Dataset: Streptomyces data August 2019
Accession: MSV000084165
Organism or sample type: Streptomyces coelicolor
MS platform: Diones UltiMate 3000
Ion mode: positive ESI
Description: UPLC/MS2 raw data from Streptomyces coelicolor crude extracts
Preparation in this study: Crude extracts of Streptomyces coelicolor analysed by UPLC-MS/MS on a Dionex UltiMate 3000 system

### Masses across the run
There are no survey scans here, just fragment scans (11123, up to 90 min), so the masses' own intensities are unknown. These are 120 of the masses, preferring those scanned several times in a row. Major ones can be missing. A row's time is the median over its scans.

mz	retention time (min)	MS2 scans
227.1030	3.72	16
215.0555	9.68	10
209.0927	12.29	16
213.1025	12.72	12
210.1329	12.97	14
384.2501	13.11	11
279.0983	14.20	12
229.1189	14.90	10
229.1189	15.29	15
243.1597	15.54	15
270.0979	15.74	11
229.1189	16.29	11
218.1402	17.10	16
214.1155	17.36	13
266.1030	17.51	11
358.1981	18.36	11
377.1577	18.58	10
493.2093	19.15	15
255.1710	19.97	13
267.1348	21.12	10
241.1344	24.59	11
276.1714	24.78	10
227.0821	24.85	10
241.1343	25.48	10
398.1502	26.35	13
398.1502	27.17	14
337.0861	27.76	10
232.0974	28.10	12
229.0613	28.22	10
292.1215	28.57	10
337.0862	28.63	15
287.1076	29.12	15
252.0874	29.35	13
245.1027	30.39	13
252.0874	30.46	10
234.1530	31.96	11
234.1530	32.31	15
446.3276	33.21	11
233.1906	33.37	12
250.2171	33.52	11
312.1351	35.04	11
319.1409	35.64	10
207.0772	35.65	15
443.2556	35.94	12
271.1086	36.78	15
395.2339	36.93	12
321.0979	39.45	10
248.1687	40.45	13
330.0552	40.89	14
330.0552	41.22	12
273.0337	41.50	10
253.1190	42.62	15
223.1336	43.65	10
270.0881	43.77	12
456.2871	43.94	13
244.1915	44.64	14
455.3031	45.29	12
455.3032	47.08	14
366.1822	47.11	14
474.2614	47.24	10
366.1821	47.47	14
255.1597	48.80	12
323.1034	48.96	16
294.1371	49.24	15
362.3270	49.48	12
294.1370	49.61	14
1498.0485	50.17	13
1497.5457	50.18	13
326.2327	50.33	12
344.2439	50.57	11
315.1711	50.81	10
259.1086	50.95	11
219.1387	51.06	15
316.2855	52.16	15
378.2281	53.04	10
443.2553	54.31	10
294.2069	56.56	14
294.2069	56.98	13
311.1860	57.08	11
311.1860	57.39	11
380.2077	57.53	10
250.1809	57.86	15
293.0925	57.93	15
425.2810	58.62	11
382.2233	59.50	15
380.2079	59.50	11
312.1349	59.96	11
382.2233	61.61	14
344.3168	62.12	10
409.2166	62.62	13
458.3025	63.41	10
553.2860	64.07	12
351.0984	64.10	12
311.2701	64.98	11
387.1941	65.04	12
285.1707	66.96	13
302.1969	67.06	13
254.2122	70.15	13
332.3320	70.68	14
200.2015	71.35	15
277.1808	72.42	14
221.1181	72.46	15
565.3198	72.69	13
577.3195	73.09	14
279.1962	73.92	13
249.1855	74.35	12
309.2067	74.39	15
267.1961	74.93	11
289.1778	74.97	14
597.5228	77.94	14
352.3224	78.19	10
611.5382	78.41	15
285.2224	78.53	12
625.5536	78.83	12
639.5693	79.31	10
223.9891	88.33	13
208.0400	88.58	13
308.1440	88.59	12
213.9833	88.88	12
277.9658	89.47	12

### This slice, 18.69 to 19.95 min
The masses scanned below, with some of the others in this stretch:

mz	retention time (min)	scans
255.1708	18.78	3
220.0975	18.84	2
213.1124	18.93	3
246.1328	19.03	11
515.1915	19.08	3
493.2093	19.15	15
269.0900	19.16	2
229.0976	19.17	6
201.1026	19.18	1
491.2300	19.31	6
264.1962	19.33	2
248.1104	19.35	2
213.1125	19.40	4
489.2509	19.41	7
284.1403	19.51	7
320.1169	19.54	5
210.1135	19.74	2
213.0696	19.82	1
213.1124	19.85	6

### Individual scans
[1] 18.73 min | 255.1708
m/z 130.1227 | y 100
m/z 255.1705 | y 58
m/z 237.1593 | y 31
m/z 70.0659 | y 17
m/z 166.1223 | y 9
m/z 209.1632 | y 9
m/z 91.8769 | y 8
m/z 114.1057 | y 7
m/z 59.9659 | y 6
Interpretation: C13H23N2O3+; most likely C13H22N2O3 as [M+H]+. No structure assigned.
Annotated peaks: 255.1705 = C13H23N2O3+ precursor; 237.1593 = C13H21N2O2+ (loss of H2O); 166.1223 = C10H16NO+ (loss of C3H7NO2); 130.1227 = C7H16NO+ (loss of C6H7NO2); 70.0659 = C4H8N+ (loss of C9H15NO3)

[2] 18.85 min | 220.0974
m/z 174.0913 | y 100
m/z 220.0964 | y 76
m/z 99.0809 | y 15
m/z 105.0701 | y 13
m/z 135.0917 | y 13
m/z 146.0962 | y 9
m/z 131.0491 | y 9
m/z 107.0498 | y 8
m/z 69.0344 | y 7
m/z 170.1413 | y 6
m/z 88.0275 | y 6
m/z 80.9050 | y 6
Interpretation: The ion is C12H14NO3+.
Annotated peaks: 220.0964 = C12H14NO3+ precursor; 174.0913 = C11H12NO+ (loss of CH2O2); 146.0962 = C10H12N+ (loss of C2H2O3); 131.0491 = C9H7O+ (loss of C3H7NO2); 107.0498 = C7H7O+ (loss of C5H7NO2); 105.0701 = C8H9+ (loss of C4H5NO3); 99.0809 = C6H11O+ (loss of C6H3NO2); 69.0344 = C4H5O+ (loss of C8H9NO2)

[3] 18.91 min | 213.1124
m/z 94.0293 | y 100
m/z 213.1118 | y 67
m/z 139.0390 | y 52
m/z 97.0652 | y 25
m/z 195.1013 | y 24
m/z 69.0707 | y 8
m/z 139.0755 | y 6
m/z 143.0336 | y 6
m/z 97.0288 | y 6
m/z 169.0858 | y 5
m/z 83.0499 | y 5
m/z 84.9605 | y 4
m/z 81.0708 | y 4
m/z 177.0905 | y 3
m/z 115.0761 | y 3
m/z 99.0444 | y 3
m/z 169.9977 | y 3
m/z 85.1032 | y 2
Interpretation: Ion formula probably C11H17O4+.
Annotated peaks: 213.1118 = C11H17O4+ precursor; 195.1013 = C11H15O3+ (loss of H2O); 169.0858 = C9H13O3+ (loss of C2H4O); 143.0336 = C6H7O4+ (loss of C5H10); 139.0755 = C8H11O2+ (loss of C3H6O2); 139.0390 = C7H7O3+ (loss of C4H10O); 97.0652 = C6H9O+ (loss of C5H8O3); 97.0288 = C5H5O2+ (loss of C6H12O2); 83.0499 = C5H7O+ (loss of C6H10O3); 69.0707 = C5H9+ (loss of C6H8O4)
Possible structures for C11H16O4 [M+H]+ (probability): Germicidin N, CCc1c(O)cc(C(C)C(C)O)oc1=O: 18%; Germicidin O, Cc1c(C(C)C(C)O)oc(=O)c(C)c1O: 5%; other: 77%

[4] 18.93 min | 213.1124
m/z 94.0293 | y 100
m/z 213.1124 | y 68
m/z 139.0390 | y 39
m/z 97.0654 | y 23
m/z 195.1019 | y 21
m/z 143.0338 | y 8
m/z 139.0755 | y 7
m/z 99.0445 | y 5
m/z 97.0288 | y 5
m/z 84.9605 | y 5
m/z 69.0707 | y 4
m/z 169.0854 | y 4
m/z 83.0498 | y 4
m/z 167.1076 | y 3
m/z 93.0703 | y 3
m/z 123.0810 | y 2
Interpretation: Ion formula probably C11H17O4+.

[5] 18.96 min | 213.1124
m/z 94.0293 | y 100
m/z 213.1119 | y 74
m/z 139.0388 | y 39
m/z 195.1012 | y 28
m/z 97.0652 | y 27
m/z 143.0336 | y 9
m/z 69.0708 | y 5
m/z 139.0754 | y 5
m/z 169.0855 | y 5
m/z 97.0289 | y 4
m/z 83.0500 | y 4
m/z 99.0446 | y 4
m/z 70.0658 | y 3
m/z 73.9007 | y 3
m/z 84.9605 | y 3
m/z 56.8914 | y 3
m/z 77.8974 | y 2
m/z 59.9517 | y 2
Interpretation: Ion formula probably C11H17O4+.

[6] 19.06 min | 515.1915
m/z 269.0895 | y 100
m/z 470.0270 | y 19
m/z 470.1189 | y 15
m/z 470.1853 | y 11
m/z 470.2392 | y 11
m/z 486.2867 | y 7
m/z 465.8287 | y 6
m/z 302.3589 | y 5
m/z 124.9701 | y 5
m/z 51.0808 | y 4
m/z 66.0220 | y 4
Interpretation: [2M+Na]+ of C13H14N2O3, probably N-Acetyltryptophan, CC(=O)NC(Cc1c[nH]c2ccccc12)C(=O)O. Class: Carboxylic acids and derivatives. This ion alone may not settle the call.
Annotated peaks: 269.0895 = C13H14N2NaO3+

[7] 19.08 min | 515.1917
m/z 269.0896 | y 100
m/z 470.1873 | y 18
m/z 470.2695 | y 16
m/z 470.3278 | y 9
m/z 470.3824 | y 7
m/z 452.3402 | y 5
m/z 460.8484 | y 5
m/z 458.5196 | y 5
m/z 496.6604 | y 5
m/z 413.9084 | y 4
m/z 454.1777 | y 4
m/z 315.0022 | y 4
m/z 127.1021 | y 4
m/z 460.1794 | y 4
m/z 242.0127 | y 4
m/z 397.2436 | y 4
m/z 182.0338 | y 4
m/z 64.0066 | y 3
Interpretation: The ion is C26H28N4NaO6+. This ion alone may not settle the call.
Annotated peaks: 269.0896 = C13H14N2NaO3+

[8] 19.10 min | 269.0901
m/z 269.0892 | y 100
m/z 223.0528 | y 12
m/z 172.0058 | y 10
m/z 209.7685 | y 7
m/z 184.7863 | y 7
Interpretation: Elutes with scan 6, and the two masses fit one molecule, C13H14N2O3, as [2M+Na]+ there and [M+Na]+ here. That would make the ion C13H14N2NaO3+.

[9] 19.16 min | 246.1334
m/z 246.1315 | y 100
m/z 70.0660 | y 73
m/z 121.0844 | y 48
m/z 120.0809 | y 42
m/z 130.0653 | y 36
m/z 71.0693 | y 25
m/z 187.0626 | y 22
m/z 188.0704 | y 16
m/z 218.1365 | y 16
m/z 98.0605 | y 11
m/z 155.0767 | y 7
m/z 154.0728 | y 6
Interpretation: Low-mass fragments fit 98.0605 C5H8NO+. No confident formula. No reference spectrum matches.

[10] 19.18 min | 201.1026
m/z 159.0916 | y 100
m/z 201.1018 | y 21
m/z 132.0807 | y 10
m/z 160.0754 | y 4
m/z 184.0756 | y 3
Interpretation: The ion is C12H13N2O+. May be an in-source fragment.
Annotated peaks: 201.1018 = C12H13N2O+ precursor; 160.0754 = C10H10NO+ (loss of C2H3N); 159.0916 = C10H11N2+ (loss of C2H2O); 132.0807 = C9H10N+ (loss of C3H3NO)

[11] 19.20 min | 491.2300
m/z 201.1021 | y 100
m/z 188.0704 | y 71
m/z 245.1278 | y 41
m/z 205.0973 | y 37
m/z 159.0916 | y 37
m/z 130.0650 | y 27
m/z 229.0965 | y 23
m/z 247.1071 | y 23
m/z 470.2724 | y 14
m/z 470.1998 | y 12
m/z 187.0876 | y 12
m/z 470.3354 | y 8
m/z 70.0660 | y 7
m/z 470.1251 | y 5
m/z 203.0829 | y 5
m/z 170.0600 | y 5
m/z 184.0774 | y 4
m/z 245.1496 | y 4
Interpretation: C27H31N4O5+; most likely C27H30N4O5 as [M+H]+. No structure assigned.
Annotated peaks: 247.1071 = C13H15N2O3+; 245.1496 = C11H21N2O4+; 245.1278 = C14H17N2O2+; 229.0965 = C13H13N2O2+; 205.0973 = C11H13N2O2+; 201.1021 = C12H13N2O+; 188.0704 = C11H10NO2+; 187.0876 = C11H11N2O+; 170.0600 = C11H8NO+; 159.0916 = C10H11N2+; 130.0650 = C9H8N+; 70.0660 = C4H8N+

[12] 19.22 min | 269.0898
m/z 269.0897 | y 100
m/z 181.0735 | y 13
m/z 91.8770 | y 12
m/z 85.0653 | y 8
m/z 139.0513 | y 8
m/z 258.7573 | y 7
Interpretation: Comes out with scan 6, and the two masses fit one molecule, C13H14N2O3, as [2M+Na]+ there and [M+Na]+ here. [M+Na]+ of C13H14N2O3, probably N-Acetyltryptophan, CC(=O)NC(Cc1c[nH]c2ccccc12)C(=O)O. Class: Carboxylic acids and derivatives. This ion alone may not settle the call.
Annotated peaks: 269.0897 = C13H14N2NaO3+ precursor; 181.0735 = C10H10N2Na+ (loss of C3H4O3); 85.0653 = C5H9O+ (loss of C8H5N2NaO2)

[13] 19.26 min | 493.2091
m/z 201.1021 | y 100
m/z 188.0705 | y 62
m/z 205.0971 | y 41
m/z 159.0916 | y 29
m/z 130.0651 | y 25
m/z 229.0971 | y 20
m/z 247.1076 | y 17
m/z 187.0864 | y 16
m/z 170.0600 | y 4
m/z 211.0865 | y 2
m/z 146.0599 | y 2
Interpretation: This mass peaks at the same time as that of scan 6, and the two masses fit one molecule, C13H14N2O3, as [2M+Na]+ there and [2M+H]+ here. The ion is then C26H29N4O6+.
Annotated peaks: 247.1076 = C13H15N2O3+; 229.0971 = C13H13N2O2+; 205.0971 = C11H13N2O2+; 201.1021 = C12H13N2O+; 188.0705 = C11H10NO2+; 187.0864 = C11H11N2O+; 159.0916 = C10H11N2+; 130.0651 = C9H8N+

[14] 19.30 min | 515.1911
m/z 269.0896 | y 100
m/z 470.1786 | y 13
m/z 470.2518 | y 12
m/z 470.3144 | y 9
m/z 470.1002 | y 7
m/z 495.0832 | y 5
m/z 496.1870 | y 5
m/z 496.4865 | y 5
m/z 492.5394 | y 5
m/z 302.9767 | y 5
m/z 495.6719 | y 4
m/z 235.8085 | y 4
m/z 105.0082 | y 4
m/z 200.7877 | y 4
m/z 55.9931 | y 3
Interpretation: [2M+Na]+ of C13H14N2O3, probably N-Acetyltryptophan, CC(=O)NC(Cc1c[nH]c2ccccc12)C(=O)O. Class: Carboxylic acids and derivatives. This ion alone may not settle the call.
Annotated peaks: 269.0896 = C13H14N2NaO3+

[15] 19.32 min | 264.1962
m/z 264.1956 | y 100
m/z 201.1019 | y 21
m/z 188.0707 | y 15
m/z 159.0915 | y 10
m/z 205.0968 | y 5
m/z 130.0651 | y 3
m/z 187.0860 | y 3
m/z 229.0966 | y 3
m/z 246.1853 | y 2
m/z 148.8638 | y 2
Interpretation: Ion formula probably C16H26NO2+.

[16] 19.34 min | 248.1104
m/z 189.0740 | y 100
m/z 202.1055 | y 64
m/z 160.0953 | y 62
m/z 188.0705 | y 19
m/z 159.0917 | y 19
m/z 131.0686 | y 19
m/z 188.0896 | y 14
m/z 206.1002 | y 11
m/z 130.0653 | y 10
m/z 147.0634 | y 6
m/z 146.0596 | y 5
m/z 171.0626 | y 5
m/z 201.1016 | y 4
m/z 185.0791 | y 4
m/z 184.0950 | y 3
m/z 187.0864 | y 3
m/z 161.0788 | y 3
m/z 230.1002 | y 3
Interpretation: Losses from the precursor: C2H2O to 206.1002, CH2O2 to 202.1055, C2H4O2 to 188.0896. Low-mass fragments fit 130.0653 C9H8N+. No confident formula. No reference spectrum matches.

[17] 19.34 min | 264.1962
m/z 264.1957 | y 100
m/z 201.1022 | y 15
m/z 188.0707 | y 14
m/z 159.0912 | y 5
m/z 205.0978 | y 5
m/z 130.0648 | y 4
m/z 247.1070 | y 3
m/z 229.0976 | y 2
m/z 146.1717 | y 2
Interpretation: Ion formula probably C16H26NO2+.

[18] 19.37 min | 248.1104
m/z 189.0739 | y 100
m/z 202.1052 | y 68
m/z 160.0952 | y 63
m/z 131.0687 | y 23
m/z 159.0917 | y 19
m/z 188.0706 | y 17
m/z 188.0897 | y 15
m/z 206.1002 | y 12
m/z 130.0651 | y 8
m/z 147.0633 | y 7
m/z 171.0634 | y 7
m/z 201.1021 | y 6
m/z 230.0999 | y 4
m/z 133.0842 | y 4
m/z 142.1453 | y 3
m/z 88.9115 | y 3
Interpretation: Losses from the precursor: C2H2O to 206.1002, CH2O2 to 202.1052, C2H4O2 to 188.0897. Low-mass fragments fit 130.0651 C9H8N+. No confident formula. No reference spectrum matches.

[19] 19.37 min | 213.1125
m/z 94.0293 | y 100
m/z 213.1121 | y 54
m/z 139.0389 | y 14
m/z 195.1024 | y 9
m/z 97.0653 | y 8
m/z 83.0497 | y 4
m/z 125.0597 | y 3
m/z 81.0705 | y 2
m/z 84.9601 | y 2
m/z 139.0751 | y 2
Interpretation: Ion formula probably C11H17O4+. Much of the strong signal is not assigned to this ion.

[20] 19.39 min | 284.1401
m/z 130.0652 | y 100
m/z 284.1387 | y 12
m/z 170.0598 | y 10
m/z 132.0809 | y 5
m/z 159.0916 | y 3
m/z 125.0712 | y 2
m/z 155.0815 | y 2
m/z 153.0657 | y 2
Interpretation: cyclo(L-Trp-L-Pro), C16H17N3O2, [M+H]+, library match (level 2). SMILES C1(Cc2c[nH]c3ccccc23)NC(=O)C2CCCN2C1=O Isomers are not excluded.
Annotated peaks: 284.1387 = C16H18N3O2+ precursor; 170.0598 = C11H8NO+ (loss of C5H10N2O); 159.0916 = C10H11N2+ tryptophan immonium; 155.0815 = C7H11N2O2+ (piece *C1NC(=O)C2CCCN2C1=O); 153.0657 = C7H9N2O2+ (piece *C1NC(=O)C2CCCN2C1=O); 132.0809 = C9H10N+ (piece *Cc1c[nH]c2ccccc12); 130.0652 = C9H8N+ indolylmethyl (quinolinium); 125.0712 = C6H9N2O+ (loss of C10H9NO)

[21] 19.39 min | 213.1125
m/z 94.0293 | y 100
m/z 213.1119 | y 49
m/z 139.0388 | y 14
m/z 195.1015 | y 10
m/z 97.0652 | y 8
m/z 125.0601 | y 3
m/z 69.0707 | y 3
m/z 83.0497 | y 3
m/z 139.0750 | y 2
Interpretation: The ion is C11H17O4+. This scan alone may not settle the call. Much of the strong signal is not assigned to this ion.

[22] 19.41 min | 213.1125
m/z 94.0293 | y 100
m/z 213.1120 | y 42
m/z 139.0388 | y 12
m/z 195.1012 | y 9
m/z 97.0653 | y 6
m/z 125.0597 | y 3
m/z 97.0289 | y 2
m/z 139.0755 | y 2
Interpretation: Ion formula probably C11H17O4+. Much of the strong signal is not assigned to this ion.

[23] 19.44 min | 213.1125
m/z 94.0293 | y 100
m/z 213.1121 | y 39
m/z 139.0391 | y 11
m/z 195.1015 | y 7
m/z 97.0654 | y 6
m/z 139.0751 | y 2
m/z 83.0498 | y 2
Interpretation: Ion formula probably C11H17O4+. Much of the strong signal is not assigned to this ion.

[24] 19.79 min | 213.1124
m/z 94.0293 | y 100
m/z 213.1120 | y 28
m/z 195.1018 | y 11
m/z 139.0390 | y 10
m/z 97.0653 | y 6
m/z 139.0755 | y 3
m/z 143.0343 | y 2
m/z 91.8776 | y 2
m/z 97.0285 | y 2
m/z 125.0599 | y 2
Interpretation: The ion is C11H17O4+. This scan alone may not settle the call. Much of the strong signal is not assigned to this ion.

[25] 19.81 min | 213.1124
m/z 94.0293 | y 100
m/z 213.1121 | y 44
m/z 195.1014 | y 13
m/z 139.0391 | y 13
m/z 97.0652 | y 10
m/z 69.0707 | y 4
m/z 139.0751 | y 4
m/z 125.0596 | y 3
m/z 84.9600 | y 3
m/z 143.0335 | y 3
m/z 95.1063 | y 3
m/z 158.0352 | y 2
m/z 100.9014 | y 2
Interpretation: Ion formula probably C11H17O4+. Much of the strong signal is not assigned to this ion.

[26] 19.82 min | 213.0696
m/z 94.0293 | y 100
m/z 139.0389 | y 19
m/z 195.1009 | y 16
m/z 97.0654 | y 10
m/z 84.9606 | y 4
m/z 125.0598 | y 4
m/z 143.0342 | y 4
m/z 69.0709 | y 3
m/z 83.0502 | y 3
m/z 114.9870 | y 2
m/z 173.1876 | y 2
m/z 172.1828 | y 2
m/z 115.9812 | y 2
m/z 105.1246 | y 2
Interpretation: Low-mass fragments fit 94.0293 C5H4NO+. No confident formula. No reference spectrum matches.

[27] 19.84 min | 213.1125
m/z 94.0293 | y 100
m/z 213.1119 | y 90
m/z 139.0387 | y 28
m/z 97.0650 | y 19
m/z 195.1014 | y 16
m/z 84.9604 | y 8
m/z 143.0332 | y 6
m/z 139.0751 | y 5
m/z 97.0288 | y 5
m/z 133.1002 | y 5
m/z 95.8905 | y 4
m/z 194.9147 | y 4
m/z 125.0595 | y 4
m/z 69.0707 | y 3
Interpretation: Ion formula probably C11H17O4+.

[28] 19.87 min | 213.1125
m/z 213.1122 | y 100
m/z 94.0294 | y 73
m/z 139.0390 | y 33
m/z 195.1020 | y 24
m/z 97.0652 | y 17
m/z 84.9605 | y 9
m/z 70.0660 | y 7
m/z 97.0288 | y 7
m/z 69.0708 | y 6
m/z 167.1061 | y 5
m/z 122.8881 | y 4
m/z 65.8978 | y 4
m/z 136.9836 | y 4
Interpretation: The ion is C11H17O4+. This scan alone may not settle the call.

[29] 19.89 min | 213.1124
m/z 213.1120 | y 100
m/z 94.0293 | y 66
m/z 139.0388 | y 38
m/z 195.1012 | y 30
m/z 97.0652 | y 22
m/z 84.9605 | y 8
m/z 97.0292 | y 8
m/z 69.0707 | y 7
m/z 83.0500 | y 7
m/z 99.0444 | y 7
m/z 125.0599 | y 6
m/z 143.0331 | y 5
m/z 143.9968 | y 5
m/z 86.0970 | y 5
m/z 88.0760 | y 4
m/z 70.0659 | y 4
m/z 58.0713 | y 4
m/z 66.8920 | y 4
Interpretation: Ion formula probably C11H17O4+.
Annotated peaks: 213.1120 = C11H17O4+ precursor; 195.1012 = C11H15O3+ (loss of H2O); 143.0331 = C6H7O4+ (loss of C5H10); 139.0388 = C7H7O3+ (loss of C4H10O); 125.0599 = C7H9O2+ (loss of C4H8O2); 99.0444 = C5H7O2+ (loss of C6H10O2); 97.0652 = C6H9O+ (loss of C5H8O3); 97.0292 = C5H5O2+ (loss of C6H12O2); 83.0500 = C5H7O+ (loss of C6H10O3); 69.0707 = C5H9+ (loss of C6H8O4)
Possible structures for C11H16O4 [M+H]+ (probability): Germicidin N, CCc1c(O)cc(C(C)C(C)O)oc1=O: 18%; Germicidin O, Cc1c(C(C)C(C)O)oc(=O)c(C)c1O: 5%; other: 77%

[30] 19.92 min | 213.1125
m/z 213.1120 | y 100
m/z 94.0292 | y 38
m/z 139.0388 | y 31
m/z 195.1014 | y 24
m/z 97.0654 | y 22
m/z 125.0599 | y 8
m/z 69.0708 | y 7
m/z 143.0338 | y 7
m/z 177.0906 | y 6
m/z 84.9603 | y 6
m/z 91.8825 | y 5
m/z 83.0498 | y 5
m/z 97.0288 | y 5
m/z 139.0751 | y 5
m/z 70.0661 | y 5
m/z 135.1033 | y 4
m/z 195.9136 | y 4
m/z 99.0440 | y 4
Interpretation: Losses from the precursor: H2O to 195.1014, 2 H2O to 177.0906. Low-mass fragments fit 143.0338 C6H7O4+, 139.0388 C7H7O3+, 125.0599 C7H9O2+, 99.0440 C5H7O2+, 97.0654 C6H9O+, 97.0288 C5H5O2+. No confident formula. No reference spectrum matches.

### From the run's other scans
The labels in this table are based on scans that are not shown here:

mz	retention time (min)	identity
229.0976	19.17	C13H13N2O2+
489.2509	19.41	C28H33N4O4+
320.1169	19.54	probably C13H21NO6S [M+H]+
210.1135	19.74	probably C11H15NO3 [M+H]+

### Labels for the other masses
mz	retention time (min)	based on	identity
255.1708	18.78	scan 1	probably C13H22N2O3 [M+H]+
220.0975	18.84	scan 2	C12H14NO3+
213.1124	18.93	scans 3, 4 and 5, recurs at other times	tentatively C11H17O4+ (perhaps background, or a peak's tail)
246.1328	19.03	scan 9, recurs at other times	no label (perhaps background, or a peak's tail)
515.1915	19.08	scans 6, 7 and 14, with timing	probably [2M+Na]+ of the molecule that gives 269.0900 (likely N-Acetyltryptophan)
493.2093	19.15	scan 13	C26H29N4O6+
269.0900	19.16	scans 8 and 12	likely N-Acetyltryptophan, C13H14N2O3 [M+Na]+
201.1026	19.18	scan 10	C12H13N2O+
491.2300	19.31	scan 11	probably C27H30N4O5 [M+H]+
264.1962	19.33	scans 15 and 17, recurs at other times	tentatively C16H26NO2+ (perhaps background, or a peak's tail)
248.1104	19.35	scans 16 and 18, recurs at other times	no label (perhaps background, or a peak's tail)
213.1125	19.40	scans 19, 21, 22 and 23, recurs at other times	tentatively C11H17O4+ (the spectrum may be mixed) (perhaps background, or a peak's tail)
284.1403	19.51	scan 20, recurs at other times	putatively cyclo(L-Trp-L-Pro), C16H17N3O2 [M+H]+ (perhaps background, or a peak's tail)
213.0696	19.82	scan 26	no label
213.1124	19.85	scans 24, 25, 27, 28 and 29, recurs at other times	probably C11H17O4+ (the spectrum may be mixed) (perhaps background, or a peak's tail)

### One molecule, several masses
- At 19.16 min, 2 masses probably come from one molecule, likely N-Acetyltryptophan (C13H14N2O3): 269.0900 [M+Na]+ and 515.1915 [2M+Na]+.